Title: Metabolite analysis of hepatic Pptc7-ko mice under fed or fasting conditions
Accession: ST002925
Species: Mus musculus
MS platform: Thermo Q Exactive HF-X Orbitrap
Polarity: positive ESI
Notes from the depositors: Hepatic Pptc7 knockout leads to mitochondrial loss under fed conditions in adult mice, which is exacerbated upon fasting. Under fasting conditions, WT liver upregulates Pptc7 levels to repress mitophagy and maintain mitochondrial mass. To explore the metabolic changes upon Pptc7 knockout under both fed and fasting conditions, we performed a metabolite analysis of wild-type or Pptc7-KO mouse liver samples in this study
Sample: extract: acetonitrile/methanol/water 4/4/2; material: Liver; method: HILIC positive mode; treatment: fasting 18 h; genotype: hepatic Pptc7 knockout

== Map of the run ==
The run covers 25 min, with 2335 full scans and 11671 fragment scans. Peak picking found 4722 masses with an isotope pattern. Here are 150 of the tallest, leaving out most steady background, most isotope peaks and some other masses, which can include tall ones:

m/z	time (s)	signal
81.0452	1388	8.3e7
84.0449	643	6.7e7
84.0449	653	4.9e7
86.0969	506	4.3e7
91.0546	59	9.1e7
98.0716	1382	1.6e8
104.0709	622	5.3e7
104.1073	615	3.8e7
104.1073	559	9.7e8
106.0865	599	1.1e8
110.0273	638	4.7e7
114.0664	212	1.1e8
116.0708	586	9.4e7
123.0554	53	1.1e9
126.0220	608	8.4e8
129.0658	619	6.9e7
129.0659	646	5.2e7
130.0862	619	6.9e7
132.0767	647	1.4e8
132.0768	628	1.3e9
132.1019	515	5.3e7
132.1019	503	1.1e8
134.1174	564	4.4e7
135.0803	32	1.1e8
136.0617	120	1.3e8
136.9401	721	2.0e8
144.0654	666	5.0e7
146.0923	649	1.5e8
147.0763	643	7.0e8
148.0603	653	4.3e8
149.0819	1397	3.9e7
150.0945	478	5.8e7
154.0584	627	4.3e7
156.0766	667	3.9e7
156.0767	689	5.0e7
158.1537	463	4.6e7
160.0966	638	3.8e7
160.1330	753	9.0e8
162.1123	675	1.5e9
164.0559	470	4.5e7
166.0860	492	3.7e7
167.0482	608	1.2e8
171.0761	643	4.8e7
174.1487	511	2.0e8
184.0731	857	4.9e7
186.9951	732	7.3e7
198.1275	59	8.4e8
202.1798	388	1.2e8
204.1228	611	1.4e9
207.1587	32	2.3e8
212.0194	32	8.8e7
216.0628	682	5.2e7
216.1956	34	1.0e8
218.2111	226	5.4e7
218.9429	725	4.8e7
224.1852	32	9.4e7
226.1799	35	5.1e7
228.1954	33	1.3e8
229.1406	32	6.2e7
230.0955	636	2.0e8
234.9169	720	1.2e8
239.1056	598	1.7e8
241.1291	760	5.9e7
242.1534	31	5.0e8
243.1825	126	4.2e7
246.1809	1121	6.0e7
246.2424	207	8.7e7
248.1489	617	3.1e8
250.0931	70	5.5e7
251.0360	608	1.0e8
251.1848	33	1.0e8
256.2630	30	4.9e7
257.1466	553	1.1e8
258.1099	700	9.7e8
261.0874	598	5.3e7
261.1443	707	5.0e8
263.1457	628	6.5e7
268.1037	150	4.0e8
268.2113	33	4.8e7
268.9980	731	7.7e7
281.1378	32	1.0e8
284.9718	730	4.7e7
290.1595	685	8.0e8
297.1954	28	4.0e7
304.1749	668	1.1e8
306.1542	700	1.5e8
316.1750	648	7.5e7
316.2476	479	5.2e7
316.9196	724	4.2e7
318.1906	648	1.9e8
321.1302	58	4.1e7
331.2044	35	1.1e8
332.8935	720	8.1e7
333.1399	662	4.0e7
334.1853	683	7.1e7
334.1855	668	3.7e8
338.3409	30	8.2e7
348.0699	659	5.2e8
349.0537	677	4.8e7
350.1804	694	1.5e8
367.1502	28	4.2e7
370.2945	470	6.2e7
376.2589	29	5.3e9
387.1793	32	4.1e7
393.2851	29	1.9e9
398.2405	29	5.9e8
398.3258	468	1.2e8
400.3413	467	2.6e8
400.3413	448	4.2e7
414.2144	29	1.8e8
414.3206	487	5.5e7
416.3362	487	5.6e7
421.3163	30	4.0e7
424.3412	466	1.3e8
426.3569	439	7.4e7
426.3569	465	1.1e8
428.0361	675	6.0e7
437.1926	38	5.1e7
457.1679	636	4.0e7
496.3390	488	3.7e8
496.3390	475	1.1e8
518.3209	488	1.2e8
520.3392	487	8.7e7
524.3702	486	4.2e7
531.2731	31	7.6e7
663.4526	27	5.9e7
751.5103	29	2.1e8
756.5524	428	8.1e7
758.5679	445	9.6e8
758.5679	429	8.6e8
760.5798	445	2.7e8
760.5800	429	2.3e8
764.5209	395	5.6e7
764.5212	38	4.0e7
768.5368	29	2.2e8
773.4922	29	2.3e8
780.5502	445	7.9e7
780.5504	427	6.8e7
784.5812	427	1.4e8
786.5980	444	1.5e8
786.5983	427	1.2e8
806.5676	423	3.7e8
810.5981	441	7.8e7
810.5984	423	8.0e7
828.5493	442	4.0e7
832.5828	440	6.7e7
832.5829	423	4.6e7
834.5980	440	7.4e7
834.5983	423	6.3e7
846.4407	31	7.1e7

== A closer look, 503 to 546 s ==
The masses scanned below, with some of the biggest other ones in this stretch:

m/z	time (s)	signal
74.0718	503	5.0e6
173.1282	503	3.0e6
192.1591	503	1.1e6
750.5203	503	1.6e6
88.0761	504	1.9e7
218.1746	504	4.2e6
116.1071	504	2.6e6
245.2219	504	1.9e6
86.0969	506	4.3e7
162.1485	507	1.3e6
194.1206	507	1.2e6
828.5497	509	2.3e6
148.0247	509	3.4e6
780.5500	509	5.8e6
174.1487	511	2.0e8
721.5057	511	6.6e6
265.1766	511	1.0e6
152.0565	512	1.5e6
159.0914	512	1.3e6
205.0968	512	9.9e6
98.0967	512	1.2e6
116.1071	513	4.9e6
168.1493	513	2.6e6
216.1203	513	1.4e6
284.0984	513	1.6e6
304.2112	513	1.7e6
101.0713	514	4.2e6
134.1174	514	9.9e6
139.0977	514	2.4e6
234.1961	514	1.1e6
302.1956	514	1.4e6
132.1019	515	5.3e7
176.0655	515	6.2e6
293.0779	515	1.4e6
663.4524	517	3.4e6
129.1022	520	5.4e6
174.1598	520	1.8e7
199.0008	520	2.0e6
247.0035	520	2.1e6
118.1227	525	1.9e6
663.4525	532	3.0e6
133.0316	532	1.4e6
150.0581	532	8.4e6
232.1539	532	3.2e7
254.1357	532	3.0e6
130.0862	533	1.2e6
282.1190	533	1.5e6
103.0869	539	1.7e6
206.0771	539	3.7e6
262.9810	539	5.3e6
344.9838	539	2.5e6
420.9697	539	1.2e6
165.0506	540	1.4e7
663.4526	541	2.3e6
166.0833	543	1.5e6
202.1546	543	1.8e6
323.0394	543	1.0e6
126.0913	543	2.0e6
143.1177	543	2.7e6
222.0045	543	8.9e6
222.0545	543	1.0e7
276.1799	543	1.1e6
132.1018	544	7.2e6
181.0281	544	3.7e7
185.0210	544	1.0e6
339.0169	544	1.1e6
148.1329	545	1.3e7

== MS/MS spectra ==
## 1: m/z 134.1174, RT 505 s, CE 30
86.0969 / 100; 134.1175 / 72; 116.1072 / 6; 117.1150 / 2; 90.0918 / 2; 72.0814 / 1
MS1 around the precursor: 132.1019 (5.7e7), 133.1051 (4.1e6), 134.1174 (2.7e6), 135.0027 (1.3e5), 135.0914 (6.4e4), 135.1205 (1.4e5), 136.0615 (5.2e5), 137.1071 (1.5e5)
Ion formula C6H16NO2+; adduct and structure open. (p = 1.00). Likely class: Organonitrogen compounds.
Assigned peaks: 134.1175: C6H16NO2+ precursor | 116.1072: C6H14NO+ loss of H2O | 86.0969: C5H12N+ loss of CH4O2

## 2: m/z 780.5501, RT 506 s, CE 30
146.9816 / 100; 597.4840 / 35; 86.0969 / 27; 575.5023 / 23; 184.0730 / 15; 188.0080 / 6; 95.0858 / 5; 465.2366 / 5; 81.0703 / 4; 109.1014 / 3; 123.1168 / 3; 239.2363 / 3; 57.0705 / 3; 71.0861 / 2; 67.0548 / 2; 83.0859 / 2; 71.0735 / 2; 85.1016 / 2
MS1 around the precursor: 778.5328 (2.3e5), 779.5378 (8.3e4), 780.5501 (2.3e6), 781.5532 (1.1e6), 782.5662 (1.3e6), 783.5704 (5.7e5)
Likely formula C42H80NO8P ([M+Na]+, ion C42H80NNaO8P+). (p = 0.97).
Assigned peaks: 465.2366: C23H39NaO6P+ | 188.0080: C4H8NNaO4P+ | 146.9816: C2H5NaO4P+ | 95.0858: C7H11+ | 86.0969: C5H12N+ | 81.0703: C6H9+

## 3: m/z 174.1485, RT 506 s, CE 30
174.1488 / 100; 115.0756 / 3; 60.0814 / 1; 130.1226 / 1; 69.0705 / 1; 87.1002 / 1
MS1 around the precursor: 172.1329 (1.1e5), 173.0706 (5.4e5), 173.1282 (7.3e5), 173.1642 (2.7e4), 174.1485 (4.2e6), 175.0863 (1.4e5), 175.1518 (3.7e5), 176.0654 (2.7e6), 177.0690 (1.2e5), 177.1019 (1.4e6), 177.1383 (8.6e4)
Ion formula C9H20NO2+; adduct and structure open. (p = 0.99).
Candidates for C9H20NO2 [M]+, with the chance of each: Muscarine, CC1OC(C[N+](C)(C)C)CC1O 0.21 | Butyrylcholine, CCCC(=O)OCC[N+](C)(C)C 0.09 | 5-carboxypentyl(trimethyl)azanium, C[N+](C)(C)CCCCCC(=O)O 0.06 | something else 0.64
Assigned peaks: 174.1488: C9H20NO2+ precursor | 130.1226: C7H16NO+ loss of C2H4O | 115.0756: C6H11O2+ loss of C3H9N | 69.0705: C5H9+ | 60.0814: C3H10N+

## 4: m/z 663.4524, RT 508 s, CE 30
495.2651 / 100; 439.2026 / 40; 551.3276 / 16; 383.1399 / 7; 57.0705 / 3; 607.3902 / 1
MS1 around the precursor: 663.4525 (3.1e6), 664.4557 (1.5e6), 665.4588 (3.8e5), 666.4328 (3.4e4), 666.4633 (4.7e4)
C42H63O4P, seen as [M+H]+. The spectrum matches Tris(2,4-di-tert-butylphenyl)phosphate, CC(C)(C)c1ccc(OP(=O)(Oc2ccc(C(C)(C)C)cc2C(C)(C)C)Oc2ccc(C(C)(C)C)cc2C(C)(C)C)c(C(C)(C)C)c1 (MSI level 2).
Assigned peaks: 607.3902: C38H56O4P+ loss of C4H8 | 551.3276: C34H48O4P+ | 495.2651: C30H40O4P+ | 439.2026: C26H32O4P+ | 383.1399: C22H24O4P+

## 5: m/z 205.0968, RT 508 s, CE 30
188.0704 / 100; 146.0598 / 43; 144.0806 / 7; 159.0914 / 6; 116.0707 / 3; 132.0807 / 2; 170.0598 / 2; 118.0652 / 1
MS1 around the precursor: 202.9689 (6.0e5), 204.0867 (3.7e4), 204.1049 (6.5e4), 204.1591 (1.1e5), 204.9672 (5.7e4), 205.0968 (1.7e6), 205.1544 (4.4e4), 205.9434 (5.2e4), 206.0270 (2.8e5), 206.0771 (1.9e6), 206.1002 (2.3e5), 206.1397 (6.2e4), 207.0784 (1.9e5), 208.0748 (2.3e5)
[M+H]+ of Tryptophan (C11H12N2O2); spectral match. O=C(O)C(N)Cc1c[nH]c2ccccc12 The isomer O=C(O)CNCc1c[nH]c2ccccc12 fits about as well.
Assigned peaks: 188.0704: C11H10NO2+ loss of NH3 | 170.0598: C11H8NO+ loss of H2O + NH3 | 159.0914: C10H11N2+ loss of CH2O2 | 146.0598: C9H8NO+ loss of C2H5NO | 144.0806: C10H10N+ loss of CH3NO2 | 132.0807: C9H10N+ loss of C2H3NO2 | 118.0652: C8H8N+ loss of C3H5NO2

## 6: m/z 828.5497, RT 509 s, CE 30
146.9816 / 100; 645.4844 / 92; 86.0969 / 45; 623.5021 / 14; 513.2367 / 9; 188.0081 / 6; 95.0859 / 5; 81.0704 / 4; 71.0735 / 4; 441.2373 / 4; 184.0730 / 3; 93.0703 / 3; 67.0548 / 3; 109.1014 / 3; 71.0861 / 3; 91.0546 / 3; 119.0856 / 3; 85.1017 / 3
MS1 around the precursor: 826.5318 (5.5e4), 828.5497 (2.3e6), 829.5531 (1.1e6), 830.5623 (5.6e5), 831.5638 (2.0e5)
Likely formula C46H80NO8P ([M+Na]+, ion C46H80NNaO8P+). (p = 0.88). Likely class: Glycerophospholipids.
Assigned peaks: 513.2367: C27H39NaO6P+ | 188.0081: C4H8NNaO4P+ | 146.9816: C2H5NaO4P+ | 95.0859: C7H11+ | 86.0969: C5H12N+ | 81.0704: C6H9+

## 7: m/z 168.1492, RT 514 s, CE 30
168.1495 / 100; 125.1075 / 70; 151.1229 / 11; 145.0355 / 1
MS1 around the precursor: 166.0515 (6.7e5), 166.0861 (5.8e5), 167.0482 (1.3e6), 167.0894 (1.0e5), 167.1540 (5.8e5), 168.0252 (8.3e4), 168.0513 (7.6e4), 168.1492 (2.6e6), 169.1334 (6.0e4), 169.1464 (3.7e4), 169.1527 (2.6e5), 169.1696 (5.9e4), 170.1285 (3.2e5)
Likely formula C9H17N3 ([M+H]+, ion C9H18N3+). (p = 0.92).
Assigned peaks: 168.1495: C9H18N3+ precursor | 151.1229: C9H15N2+ loss of NH3 | 125.1075: C7H13N2+ loss of C2H5N

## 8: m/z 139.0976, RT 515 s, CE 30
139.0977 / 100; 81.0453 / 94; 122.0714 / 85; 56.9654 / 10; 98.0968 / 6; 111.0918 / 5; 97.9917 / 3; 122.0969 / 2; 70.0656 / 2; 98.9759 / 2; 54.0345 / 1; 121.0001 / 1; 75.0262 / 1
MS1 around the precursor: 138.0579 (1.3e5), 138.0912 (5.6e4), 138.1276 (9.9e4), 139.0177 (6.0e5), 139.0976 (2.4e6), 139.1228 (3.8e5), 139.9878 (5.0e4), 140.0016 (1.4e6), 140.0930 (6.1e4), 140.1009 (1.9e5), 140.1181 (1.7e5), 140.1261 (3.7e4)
Ion formula C6H11N4+; adduct and structure open. (p = 1.00). Likely class: Diazines.
Assigned peaks: 139.0977: C6H11N4+ precursor | 122.0714: C6H8N3+ loss of NH3 | 81.0453: C4H5N2+ loss of C2H6N2

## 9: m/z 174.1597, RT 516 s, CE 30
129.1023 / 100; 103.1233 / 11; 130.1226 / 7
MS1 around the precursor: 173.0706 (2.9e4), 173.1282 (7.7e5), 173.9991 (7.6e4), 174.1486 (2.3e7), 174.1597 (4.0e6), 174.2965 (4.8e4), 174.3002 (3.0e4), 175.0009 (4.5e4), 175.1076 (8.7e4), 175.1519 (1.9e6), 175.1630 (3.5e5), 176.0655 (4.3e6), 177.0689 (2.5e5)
Likely formula C8H19N3O ([M+H]+, ion C8H20N3O+). (p = 0.82) The spectrum may be mixed.
Candidates for C8H19N3O [M+H]+, with the chance of each: 1-[3-(dimethylamino)propyl]-3-ethylurea, CCNC(=O)NCCCN(C)C 0.33 | something else 0.67
Assigned peaks: 130.1226: C7H16NO+ loss of CH4N2 | 129.1023: C6H13N2O+ loss of C2H7N | 103.1233: C5H15N2+ loss of C3H5NO

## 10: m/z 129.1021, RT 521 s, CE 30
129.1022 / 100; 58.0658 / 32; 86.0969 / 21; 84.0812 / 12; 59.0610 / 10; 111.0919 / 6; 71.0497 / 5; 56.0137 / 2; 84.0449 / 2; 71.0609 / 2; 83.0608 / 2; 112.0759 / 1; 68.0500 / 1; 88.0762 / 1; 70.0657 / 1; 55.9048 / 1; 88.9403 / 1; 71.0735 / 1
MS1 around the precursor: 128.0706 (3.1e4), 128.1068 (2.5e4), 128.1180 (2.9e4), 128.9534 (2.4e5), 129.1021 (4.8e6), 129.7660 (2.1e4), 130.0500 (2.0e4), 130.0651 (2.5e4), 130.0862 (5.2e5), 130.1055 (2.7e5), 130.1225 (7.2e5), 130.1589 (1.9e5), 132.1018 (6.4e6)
Ion formula C6H13N2O+; adduct and structure open. (p = 0.99).
Assigned peaks: 129.1022: C6H13N2O+ precursor | 112.0759: C6H10NO+ loss of NH3 | 111.0919: C6H11N2+ loss of H2O | 88.0762: C4H10NO+ loss of C2H3N | 86.0969: C5H12N+ loss of HNCO | 84.0812: C5H10N+ loss of CH3NO | 84.0449: C4H6NO+ loss of C2H7N | 83.0608: C4H7N2+ loss of C2H6O | 71.0609: C3H7N2+ loss of C3H6O | 71.0497: C4H7O+ loss of C2H6N2 | 68.0500: C4H6N+ loss of C2H7NO | 59.0610: C2H7N2+ loss of C4H6O | 58.0658: C3H8N+ loss of C3H5NO | 56.0137: C2H2NO+ loss of C4H11N

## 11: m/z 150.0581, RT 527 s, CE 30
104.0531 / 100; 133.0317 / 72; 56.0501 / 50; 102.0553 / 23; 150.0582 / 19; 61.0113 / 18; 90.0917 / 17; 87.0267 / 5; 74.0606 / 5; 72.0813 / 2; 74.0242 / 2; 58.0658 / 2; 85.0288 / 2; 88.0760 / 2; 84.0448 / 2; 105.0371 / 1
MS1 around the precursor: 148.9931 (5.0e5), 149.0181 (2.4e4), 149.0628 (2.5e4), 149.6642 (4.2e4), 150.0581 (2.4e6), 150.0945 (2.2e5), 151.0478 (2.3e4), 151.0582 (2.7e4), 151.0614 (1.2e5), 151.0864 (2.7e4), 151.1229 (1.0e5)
C5H11NO2S, seen as [M+H]+. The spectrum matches Methionine, CSCCC(N)C(=O)O (MSI level 2). Compound class: Organic acids and derivatives > Carboxylic acids and derivatives.
Assigned peaks: 150.0582: C5H12NO2S+ precursor | 133.0317: C5H9O2S+ loss of NH3 | 105.0371: C4H9OS+ loss of CH3NO | 104.0531: C4H10NS+ loss of CH2O2 | 102.0553: C4H8NO2+ loss of CH4S | 87.0267: C4H7S+ loss of CH5NO2 | 85.0288: C4H5O2+ | 84.0448: C4H6NO+ | 74.0606: C3H8NO+ loss of C2H4OS | 74.0242: C2H4NO2+ loss of C3H8S | 61.0113: C2H5S+ loss of C3H7NO2 | 56.0501: C3H6N+ loss of C2H6O2S

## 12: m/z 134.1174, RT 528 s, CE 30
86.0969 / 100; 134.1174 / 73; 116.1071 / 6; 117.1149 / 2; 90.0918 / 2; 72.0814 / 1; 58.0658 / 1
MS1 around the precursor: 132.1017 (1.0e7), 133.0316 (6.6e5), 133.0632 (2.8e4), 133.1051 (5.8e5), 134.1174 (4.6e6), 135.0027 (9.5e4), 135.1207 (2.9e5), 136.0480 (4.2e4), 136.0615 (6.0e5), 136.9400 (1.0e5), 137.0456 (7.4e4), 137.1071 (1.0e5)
Ion formula C6H16NO2+; adduct and structure open. (p = 1.00). Likely class: Organonitrogen compounds.
Assigned peaks: 134.1174: C6H16NO2+ precursor | 116.1071: C6H14NO+ loss of H2O | 86.0969: C5H12N+ loss of CH4O2

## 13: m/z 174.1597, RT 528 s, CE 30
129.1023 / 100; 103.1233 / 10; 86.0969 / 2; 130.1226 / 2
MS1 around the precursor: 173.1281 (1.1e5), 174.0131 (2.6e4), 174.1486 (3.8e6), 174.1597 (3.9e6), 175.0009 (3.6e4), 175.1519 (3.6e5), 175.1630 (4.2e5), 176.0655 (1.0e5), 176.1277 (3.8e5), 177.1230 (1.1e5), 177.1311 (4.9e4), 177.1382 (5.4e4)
Ion formula C8H20N3O+; adduct and structure open. (p = 1.00).
Candidates for C8H19N3O [M+H]+, with the chance of each: 1-[3-(dimethylamino)propyl]-3-ethylurea, CCNC(=O)NCCCN(C)C 0.20 | something else 0.80
Assigned peaks: 129.1023: C6H13N2O+ loss of C2H7N | 103.1233: C5H15N2+ loss of C3H5NO

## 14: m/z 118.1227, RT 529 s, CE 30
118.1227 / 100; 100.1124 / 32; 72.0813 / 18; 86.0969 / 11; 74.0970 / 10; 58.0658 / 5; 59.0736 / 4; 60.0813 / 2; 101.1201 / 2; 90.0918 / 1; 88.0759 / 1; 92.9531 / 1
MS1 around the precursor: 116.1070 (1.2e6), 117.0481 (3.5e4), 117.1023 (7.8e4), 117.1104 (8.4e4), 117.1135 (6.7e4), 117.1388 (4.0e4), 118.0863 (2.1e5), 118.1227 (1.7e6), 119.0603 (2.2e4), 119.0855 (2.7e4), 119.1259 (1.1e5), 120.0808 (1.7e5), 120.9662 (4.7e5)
C6H15NO, seen as [M+H]+; assigned to N,N-Diethylethanolamine, CCN(CC)CCO. (p = 0.97). Likely class: Organonitrogen compounds.
Candidates for C6H15NO [M+H]+, with the chance of each: N,N-Diethylethanolamine, CCN(CC)CCO 0.97 | something else 0.03
Assigned peaks: 118.1227: C6H16NO+ precursor | 100.1124: C6H14N+ loss of H2O | 86.0969: C5H12N+ loss of CH4O | 74.0970: C4H12N+ loss of C2H4O | 72.0813: C4H10N+ loss of C2H6O | 60.0813: C3H10N+ loss of C3H6O | 58.0658: C3H8N+ loss of C3H8O

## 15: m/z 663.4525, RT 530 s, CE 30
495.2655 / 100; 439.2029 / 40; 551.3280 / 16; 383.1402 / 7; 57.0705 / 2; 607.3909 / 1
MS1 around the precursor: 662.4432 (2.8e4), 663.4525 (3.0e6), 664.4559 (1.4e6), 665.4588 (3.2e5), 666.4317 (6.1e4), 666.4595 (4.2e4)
C42H63O4P, seen as [M+H]+. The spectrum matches Tris(2,4-di-tert-butylphenyl)phosphate, CC(C)(C)c1ccc(OP(=O)(Oc2ccc(C(C)(C)C)cc2C(C)(C)C)Oc2ccc(C(C)(C)C)cc2C(C)(C)C)c(C(C)(C)C)c1 (MSI level 2). (Organic acids and derivatives / Organic phosphoric acids and derivatives).
Assigned peaks: 607.3909: C38H56O4P+ loss of C4H8 | 551.3280: C34H48O4P+ | 495.2655: C30H40O4P+ | 439.2029: C26H32O4P+ | 383.1402: C22H24O4P+

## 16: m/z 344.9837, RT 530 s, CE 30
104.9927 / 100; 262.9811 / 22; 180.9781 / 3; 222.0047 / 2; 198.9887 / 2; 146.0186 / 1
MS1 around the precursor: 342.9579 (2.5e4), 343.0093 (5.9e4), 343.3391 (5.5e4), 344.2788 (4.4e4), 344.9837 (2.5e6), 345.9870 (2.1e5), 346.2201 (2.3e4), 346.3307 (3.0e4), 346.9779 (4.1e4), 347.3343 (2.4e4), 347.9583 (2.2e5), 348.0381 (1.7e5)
Formula C7H7N4O9P ([M+Na]+), rings plus double bonds: 7. No structure assigned.
Assigned peaks: 262.9811: C5H4N4O7P+ loss of C2H3NaO2

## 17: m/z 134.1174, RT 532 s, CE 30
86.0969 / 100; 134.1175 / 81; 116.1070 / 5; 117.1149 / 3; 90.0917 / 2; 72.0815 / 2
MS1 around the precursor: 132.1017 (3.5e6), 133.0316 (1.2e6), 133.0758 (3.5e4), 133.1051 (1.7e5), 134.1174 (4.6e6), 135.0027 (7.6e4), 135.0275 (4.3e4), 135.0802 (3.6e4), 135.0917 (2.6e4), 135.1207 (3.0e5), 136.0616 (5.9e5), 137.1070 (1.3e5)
Ion formula C6H16NO2+; adduct and structure open. (p = 1.00).
Assigned peaks: 134.1175: C6H16NO2+ precursor | 116.1070: C6H14NO+ loss of H2O | 86.0969: C5H12N+ loss of CH4O2

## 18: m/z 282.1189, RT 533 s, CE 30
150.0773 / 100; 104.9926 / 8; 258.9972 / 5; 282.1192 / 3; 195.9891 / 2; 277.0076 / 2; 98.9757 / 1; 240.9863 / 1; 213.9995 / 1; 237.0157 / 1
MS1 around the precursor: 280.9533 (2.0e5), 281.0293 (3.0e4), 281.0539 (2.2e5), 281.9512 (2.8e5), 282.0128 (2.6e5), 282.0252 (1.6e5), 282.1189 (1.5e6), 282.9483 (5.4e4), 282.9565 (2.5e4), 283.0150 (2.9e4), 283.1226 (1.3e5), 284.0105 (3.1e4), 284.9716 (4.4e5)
Ion formula C11H16N5O4+; adduct and structure open. (p = 0.99). Likely class: Purine nucleosides.
Assigned peaks: 282.1192: C11H16N5O4+ precursor | 150.0773: C6H8N5+

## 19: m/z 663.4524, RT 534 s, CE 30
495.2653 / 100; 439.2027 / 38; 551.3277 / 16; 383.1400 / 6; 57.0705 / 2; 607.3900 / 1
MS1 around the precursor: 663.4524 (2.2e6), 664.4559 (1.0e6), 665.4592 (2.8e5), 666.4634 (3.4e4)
C42H63O4P, seen as [M+H]+. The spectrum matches Tris(2,4-di-tert-butylphenyl)phosphate, CC(C)(C)c1ccc(OP(=O)(Oc2ccc(C(C)(C)C)cc2C(C)(C)C)Oc2ccc(C(C)(C)C)cc2C(C)(C)C)c(C(C)(C)C)c1 (MSI level 2).
Assigned peaks: 607.3900: C38H56O4P+ loss of C4H8 | 551.3277: C34H48O4P+ | 495.2653: C30H40O4P+ | 439.2027: C26H32O4P+ | 383.1400: C22H24O4P+

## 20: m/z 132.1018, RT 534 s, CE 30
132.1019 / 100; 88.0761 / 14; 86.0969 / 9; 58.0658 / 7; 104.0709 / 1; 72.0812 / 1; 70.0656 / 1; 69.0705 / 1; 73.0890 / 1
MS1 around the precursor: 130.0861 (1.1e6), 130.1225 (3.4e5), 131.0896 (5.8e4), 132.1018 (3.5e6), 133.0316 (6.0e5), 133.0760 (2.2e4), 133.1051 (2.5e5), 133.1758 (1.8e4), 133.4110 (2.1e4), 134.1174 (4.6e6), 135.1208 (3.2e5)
Ion formula C6H14NO2+; adduct and structure open. (p = 1.00). Likely class: Carboxylic acids and derivatives.
Candidates, with the chance of each: carboxymethyl-ethyl-dimethylazanium, CC[N+](C)(C)CC(=O)O as [M]+ 0.07 | N,N-Diethylglycine, CCN(CC)CC(=O)O as [M+H]+ 0.06 | something else 0.87
Assigned peaks: 132.1019: C6H14NO2+ precursor | 104.0709: C4H10NO2+ loss of C2H4 | 88.0761: C4H10NO+ loss of C2H4O | 86.0969: C5H12N+ loss of CH2O2 | 72.0812: C4H10N+ loss of C2H4O2 | 70.0656: C4H8N+ loss of C2H6O2 | 69.0705: C5H9+ loss of CH5NO2 | 58.0658: C3H8N+ loss of C3H6O2

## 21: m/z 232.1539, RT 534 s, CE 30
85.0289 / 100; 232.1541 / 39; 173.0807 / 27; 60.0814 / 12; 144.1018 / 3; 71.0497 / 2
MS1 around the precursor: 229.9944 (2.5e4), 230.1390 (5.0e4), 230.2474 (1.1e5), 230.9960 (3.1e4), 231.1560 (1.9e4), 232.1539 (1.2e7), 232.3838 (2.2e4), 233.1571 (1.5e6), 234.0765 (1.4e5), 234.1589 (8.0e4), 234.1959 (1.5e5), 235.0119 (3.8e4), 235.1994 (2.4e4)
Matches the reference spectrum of CAR 4:0: C11H22NO4, ion [M]+. (acylcarnitine).
Assigned peaks: 232.1541: C11H22NO4+ precursor | 173.0807: C8H13O4+ loss of C3H9N | 144.1018: C7H14NO2+ loss of C4H8O2 | 85.0289: C4H5O2+ | 71.0497: C4H7O+ | 60.0814: C3H10N+

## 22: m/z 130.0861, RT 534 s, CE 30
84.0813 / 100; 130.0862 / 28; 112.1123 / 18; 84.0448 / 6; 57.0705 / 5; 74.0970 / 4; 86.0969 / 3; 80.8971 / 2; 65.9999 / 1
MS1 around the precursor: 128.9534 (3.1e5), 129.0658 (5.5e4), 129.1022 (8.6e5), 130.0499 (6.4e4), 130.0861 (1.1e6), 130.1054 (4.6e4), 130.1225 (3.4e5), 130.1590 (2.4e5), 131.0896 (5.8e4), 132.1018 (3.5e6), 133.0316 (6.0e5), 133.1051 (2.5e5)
Likely formula C6H11NO2 ([M+H]+, ion C6H12NO2+). (p = 0.92). Likely class: Carboxylic acids and derivatives.
Candidates for C6H11NO2 [M+H]+, with the chance of each: Pipecolic acid, O=C(O)C1CCCCN1 0.19 | N-Methyl-L-proline, CN1CCCC1C(=O)O 0.05 | cycloleucine, NC1(C(=O)O)CCCC1 0.03 | something else 0.73
Assigned peaks: 130.0862: C6H12NO2+ precursor | 84.0813: C5H10N+ loss of CH2O2 | 84.0448: C4H6NO+ loss of C2H6O | 57.0705: C4H9+ loss of C2H3NO2

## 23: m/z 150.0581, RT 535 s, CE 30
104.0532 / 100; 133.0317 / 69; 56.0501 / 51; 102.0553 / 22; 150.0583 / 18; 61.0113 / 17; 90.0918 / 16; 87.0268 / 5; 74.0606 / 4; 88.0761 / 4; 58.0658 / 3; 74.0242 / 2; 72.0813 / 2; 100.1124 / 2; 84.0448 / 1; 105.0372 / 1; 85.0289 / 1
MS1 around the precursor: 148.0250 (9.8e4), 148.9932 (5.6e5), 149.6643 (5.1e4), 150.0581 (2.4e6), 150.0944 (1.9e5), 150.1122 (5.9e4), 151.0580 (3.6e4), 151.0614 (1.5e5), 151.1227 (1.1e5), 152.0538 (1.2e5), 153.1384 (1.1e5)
Level 2: Methionine | C5H11NO2S | [M+H]+ | C(=O)(O)C(N)CCSC.
Assigned peaks: 150.0583: C5H12NO2S+ precursor | 133.0317: C5H9O2S+ loss of NH3 | 105.0372: C4H9OS+ loss of CH3NO | 104.0532: C4H10NS+ loss of CH2O2 | 102.0553: C4H8NO2+ loss of CH4S | 87.0268: C4H7S+ loss of CH5NO2 | 85.0289: C4H5O2+ | 84.0448: C4H6NO+ | 74.0606: C3H8NO+ loss of C2H4OS | 74.0242: C2H4NO2+ loss of C3H8S | 61.0113: C2H5S+ loss of C3H7NO2 | 56.0501: C3H6N+ loss of C2H6O2S

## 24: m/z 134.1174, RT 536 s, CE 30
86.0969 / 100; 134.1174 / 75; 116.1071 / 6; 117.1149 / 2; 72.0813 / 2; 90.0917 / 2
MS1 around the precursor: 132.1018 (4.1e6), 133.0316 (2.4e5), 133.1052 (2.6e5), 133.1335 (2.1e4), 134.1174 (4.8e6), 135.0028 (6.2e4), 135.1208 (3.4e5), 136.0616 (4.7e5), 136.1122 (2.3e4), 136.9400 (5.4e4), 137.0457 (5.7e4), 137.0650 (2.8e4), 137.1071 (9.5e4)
Ion formula C6H16NO2+; adduct and structure open. (p = 1.00). Likely class: Organonitrogen compounds.
Assigned peaks: 134.1174: C6H16NO2+ precursor | 116.1071: C6H14NO+ loss of H2O | 86.0969: C5H12N+ loss of CH4O2

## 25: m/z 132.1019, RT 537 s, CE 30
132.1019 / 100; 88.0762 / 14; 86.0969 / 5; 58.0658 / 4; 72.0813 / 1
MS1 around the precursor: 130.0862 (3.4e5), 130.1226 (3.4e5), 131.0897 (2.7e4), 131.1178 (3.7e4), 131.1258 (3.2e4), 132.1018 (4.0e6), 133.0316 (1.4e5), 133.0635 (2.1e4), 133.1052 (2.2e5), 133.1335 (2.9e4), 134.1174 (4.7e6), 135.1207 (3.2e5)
Ion formula C6H14NO2+; adduct and structure open. (p = 0.99).
Assigned peaks: 132.1019: C6H14NO2+ precursor | 88.0762: C4H10NO+ loss of C2H4O | 86.0969: C5H12N+ loss of CH2O2 | 72.0813: C4H10N+ loss of C2H4O2 | 58.0658: C3H8N+ loss of C3H6O2

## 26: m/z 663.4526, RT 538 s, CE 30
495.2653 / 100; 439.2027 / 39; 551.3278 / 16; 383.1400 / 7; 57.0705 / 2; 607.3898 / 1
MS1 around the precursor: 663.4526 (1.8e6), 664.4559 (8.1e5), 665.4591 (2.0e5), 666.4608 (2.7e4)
[M+H]+, C42H63O4P, CC(C)(C)c1ccc(OP(=O)(Oc2ccc(C(C)(C)C)cc2C(C)(C)C)Oc2ccc(C(C)(C)C)cc2C(C)(C)C)c(C(C)(C)C)c1, Tris(2,4-di-tert-butylphenyl)phosphate [level 2]. Belongs to Organic phosphoric acids and derivatives.
Assigned peaks: 607.3898: C38H56O4P+ loss of C4H8 | 551.3278: C34H48O4P+ | 495.2653: C30H40O4P+ | 439.2027: C26H32O4P+ | 383.1400: C22H24O4P+

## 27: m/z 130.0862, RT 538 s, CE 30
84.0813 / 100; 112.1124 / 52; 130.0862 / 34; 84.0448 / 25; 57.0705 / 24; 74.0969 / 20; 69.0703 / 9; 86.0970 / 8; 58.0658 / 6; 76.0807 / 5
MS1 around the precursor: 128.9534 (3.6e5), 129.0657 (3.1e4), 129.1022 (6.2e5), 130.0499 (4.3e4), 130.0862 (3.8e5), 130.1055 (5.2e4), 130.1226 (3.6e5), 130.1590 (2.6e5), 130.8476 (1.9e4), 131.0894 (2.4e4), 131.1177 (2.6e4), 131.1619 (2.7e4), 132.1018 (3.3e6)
Likely formula C6H11NO2 ([M+H]+, ion C6H12NO2+). (p = 0.93).
Candidates for C6H11NO2 [M+H]+, with the chance of each: 2-iminohexanoic acid, CCCCC(=N)C(=O)O 0.13 | Pipecolic acid, O=C(O)C1CCCCN1 0.07 | 2-imino-3-methylpentanoic acid, CCC(C)C(=N)C(=O)O 0.07 | something else 0.73
Assigned peaks: 130.0862: C6H12NO2+ precursor | 86.0970: C5H12N+ loss of CO2 | 84.0813: C5H10N+ loss of CH2O2 | 84.0448: C4H6NO+ loss of C2H6O | 74.0969: C4H12N+ loss of C2O2 | 69.0703: C5H9+ loss of CH3NO2 | 58.0658: C3H8N+ loss of C3H4O2 | 57.0705: C4H9+ loss of C2H3NO2

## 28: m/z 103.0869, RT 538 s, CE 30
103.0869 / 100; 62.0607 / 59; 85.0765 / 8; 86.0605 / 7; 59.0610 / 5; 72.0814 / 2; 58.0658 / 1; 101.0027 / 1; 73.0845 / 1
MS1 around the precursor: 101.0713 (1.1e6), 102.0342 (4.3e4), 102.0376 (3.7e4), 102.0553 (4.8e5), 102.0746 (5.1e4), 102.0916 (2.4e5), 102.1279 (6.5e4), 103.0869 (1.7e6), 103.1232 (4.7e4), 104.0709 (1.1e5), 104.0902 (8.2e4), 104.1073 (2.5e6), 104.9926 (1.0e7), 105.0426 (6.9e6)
Ion formula C4H11N2O+; adduct and structure open. (p = 1.00). Likely class: Organonitrogen compounds.
Assigned peaks: 103.0869: C4H11N2O+ precursor | 86.0605: C4H8NO+ loss of NH3 | 85.0765: C4H9N2+ loss of H2O | 62.0607: C2H8NO+ loss of C2H3N | 59.0610: C2H7N2+ loss of C2H4O

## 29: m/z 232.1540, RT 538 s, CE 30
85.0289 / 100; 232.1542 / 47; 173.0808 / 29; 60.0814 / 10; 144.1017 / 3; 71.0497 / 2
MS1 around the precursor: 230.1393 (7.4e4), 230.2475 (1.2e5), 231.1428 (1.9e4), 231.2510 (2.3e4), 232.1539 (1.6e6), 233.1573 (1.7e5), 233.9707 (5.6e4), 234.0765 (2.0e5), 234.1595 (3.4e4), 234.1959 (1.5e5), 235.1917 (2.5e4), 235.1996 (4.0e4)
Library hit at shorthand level: CAR 4:0 | C11H22NO4 | [M]+.
Assigned peaks: 232.1542: C11H22NO4+ precursor | 173.0808: C8H13O4+ loss of C3H9N | 144.1017: C7H14NO2+ loss of C4H8O2 | 85.0289: C4H5O2+ | 71.0497: C4H7O+ | 60.0814: C3H10N+

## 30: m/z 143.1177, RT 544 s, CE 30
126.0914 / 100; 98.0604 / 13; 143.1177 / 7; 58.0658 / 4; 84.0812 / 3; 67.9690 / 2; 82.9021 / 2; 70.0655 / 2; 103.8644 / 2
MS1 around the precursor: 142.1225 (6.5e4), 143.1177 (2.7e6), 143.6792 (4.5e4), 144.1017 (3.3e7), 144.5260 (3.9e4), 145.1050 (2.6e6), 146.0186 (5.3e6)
Ion formula C7H15N2O+; adduct and structure open. (p = 1.00).
Assigned peaks: 143.1177: C7H15N2O+ precursor | 126.0914: C7H12NO+ loss of NH3 | 98.0604: C5H8NO+ loss of C2H7N | 58.0658: C3H8N+ loss of C4H7NO

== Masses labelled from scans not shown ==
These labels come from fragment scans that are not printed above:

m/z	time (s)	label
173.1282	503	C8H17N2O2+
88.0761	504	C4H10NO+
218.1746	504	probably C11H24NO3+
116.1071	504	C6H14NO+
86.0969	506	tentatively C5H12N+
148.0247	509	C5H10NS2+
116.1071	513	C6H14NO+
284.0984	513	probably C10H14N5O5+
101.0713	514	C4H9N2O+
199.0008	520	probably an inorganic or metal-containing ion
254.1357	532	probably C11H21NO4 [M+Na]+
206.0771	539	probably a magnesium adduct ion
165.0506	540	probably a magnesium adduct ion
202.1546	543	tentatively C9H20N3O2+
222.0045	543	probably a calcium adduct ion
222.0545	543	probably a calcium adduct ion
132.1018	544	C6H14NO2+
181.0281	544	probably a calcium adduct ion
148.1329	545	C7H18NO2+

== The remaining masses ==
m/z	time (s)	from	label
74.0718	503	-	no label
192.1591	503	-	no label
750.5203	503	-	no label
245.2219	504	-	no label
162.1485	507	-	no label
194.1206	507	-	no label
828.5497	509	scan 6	probably C46H80NO8P [M+Na]+
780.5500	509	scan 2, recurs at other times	probably C42H80NO8P [M+Na]+ (perhaps background, or a peak's tail)
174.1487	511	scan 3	C9H20NO2+
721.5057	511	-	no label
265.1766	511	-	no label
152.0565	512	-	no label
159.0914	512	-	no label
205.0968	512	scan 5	putatively Tryptophan or an isomer, C11H12N2O2 [M+H]+
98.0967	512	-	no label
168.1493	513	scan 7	probably C9H17N3 [M+H]+
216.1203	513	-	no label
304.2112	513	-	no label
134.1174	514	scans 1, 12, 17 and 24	C6H16NO2+
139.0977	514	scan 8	C6H11N4+
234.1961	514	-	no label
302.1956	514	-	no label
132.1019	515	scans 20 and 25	C6H14NO2+
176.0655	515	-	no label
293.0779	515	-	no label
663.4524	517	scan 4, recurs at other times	putatively Tris(2,4-di-tert-butylphenyl)phosphate, C42H63O4P [M+H]+, usually a lab contaminant (perhaps background, or a peak's tail)
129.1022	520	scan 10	C6H13N2O+
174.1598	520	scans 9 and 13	probably C8H19N3O [M+H]+ (the spectrum may be mixed)
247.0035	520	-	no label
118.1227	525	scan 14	N,N-Diethylethanolamine, C6H15NO [M+H]+, usually a lab contaminant
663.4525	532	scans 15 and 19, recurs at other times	putatively Tris(2,4-di-tert-butylphenyl)phosphate, C42H63O4P [M+H]+, usually a lab contaminant (perhaps background, or a peak's tail)
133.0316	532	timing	probably [M+H-NH3]+ of the molecule that gives 150.0581 (putatively Methionine)
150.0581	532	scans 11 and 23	putatively Methionine, C5H11NO2S [M+H]+
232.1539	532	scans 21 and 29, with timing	putatively CAR 4:0, C11H22NO4 [M]+, though it may just be [M+H]+ of the molecule that gives 254.1357 (C11H21NO4)
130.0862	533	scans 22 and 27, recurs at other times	probably C6H11NO2 [M+H]+ (perhaps background, or a peak's tail)
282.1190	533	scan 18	C11H16N5O4+
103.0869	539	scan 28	C4H11N2O+
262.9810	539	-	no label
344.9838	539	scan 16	probably C7H7N4O9P [M+Na]+
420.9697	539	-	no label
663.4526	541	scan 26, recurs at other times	putatively Tris(2,4-di-tert-butylphenyl)phosphate, C42H63O4P [M+H]+, usually a lab contaminant (perhaps background, or a peak's tail)
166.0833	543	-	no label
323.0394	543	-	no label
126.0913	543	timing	probably an in-source fragment of the molecule that gives 143.1177 (C7H15N2O+)
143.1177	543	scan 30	C7H15N2O+
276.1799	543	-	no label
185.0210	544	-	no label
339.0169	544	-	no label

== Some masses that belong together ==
- At 532 s, 2 masses probably come from one molecule, putatively Methionine (C5H11NO2S): 150.0581 [M+H]+ and 133.0316 [M+H-NH3]+.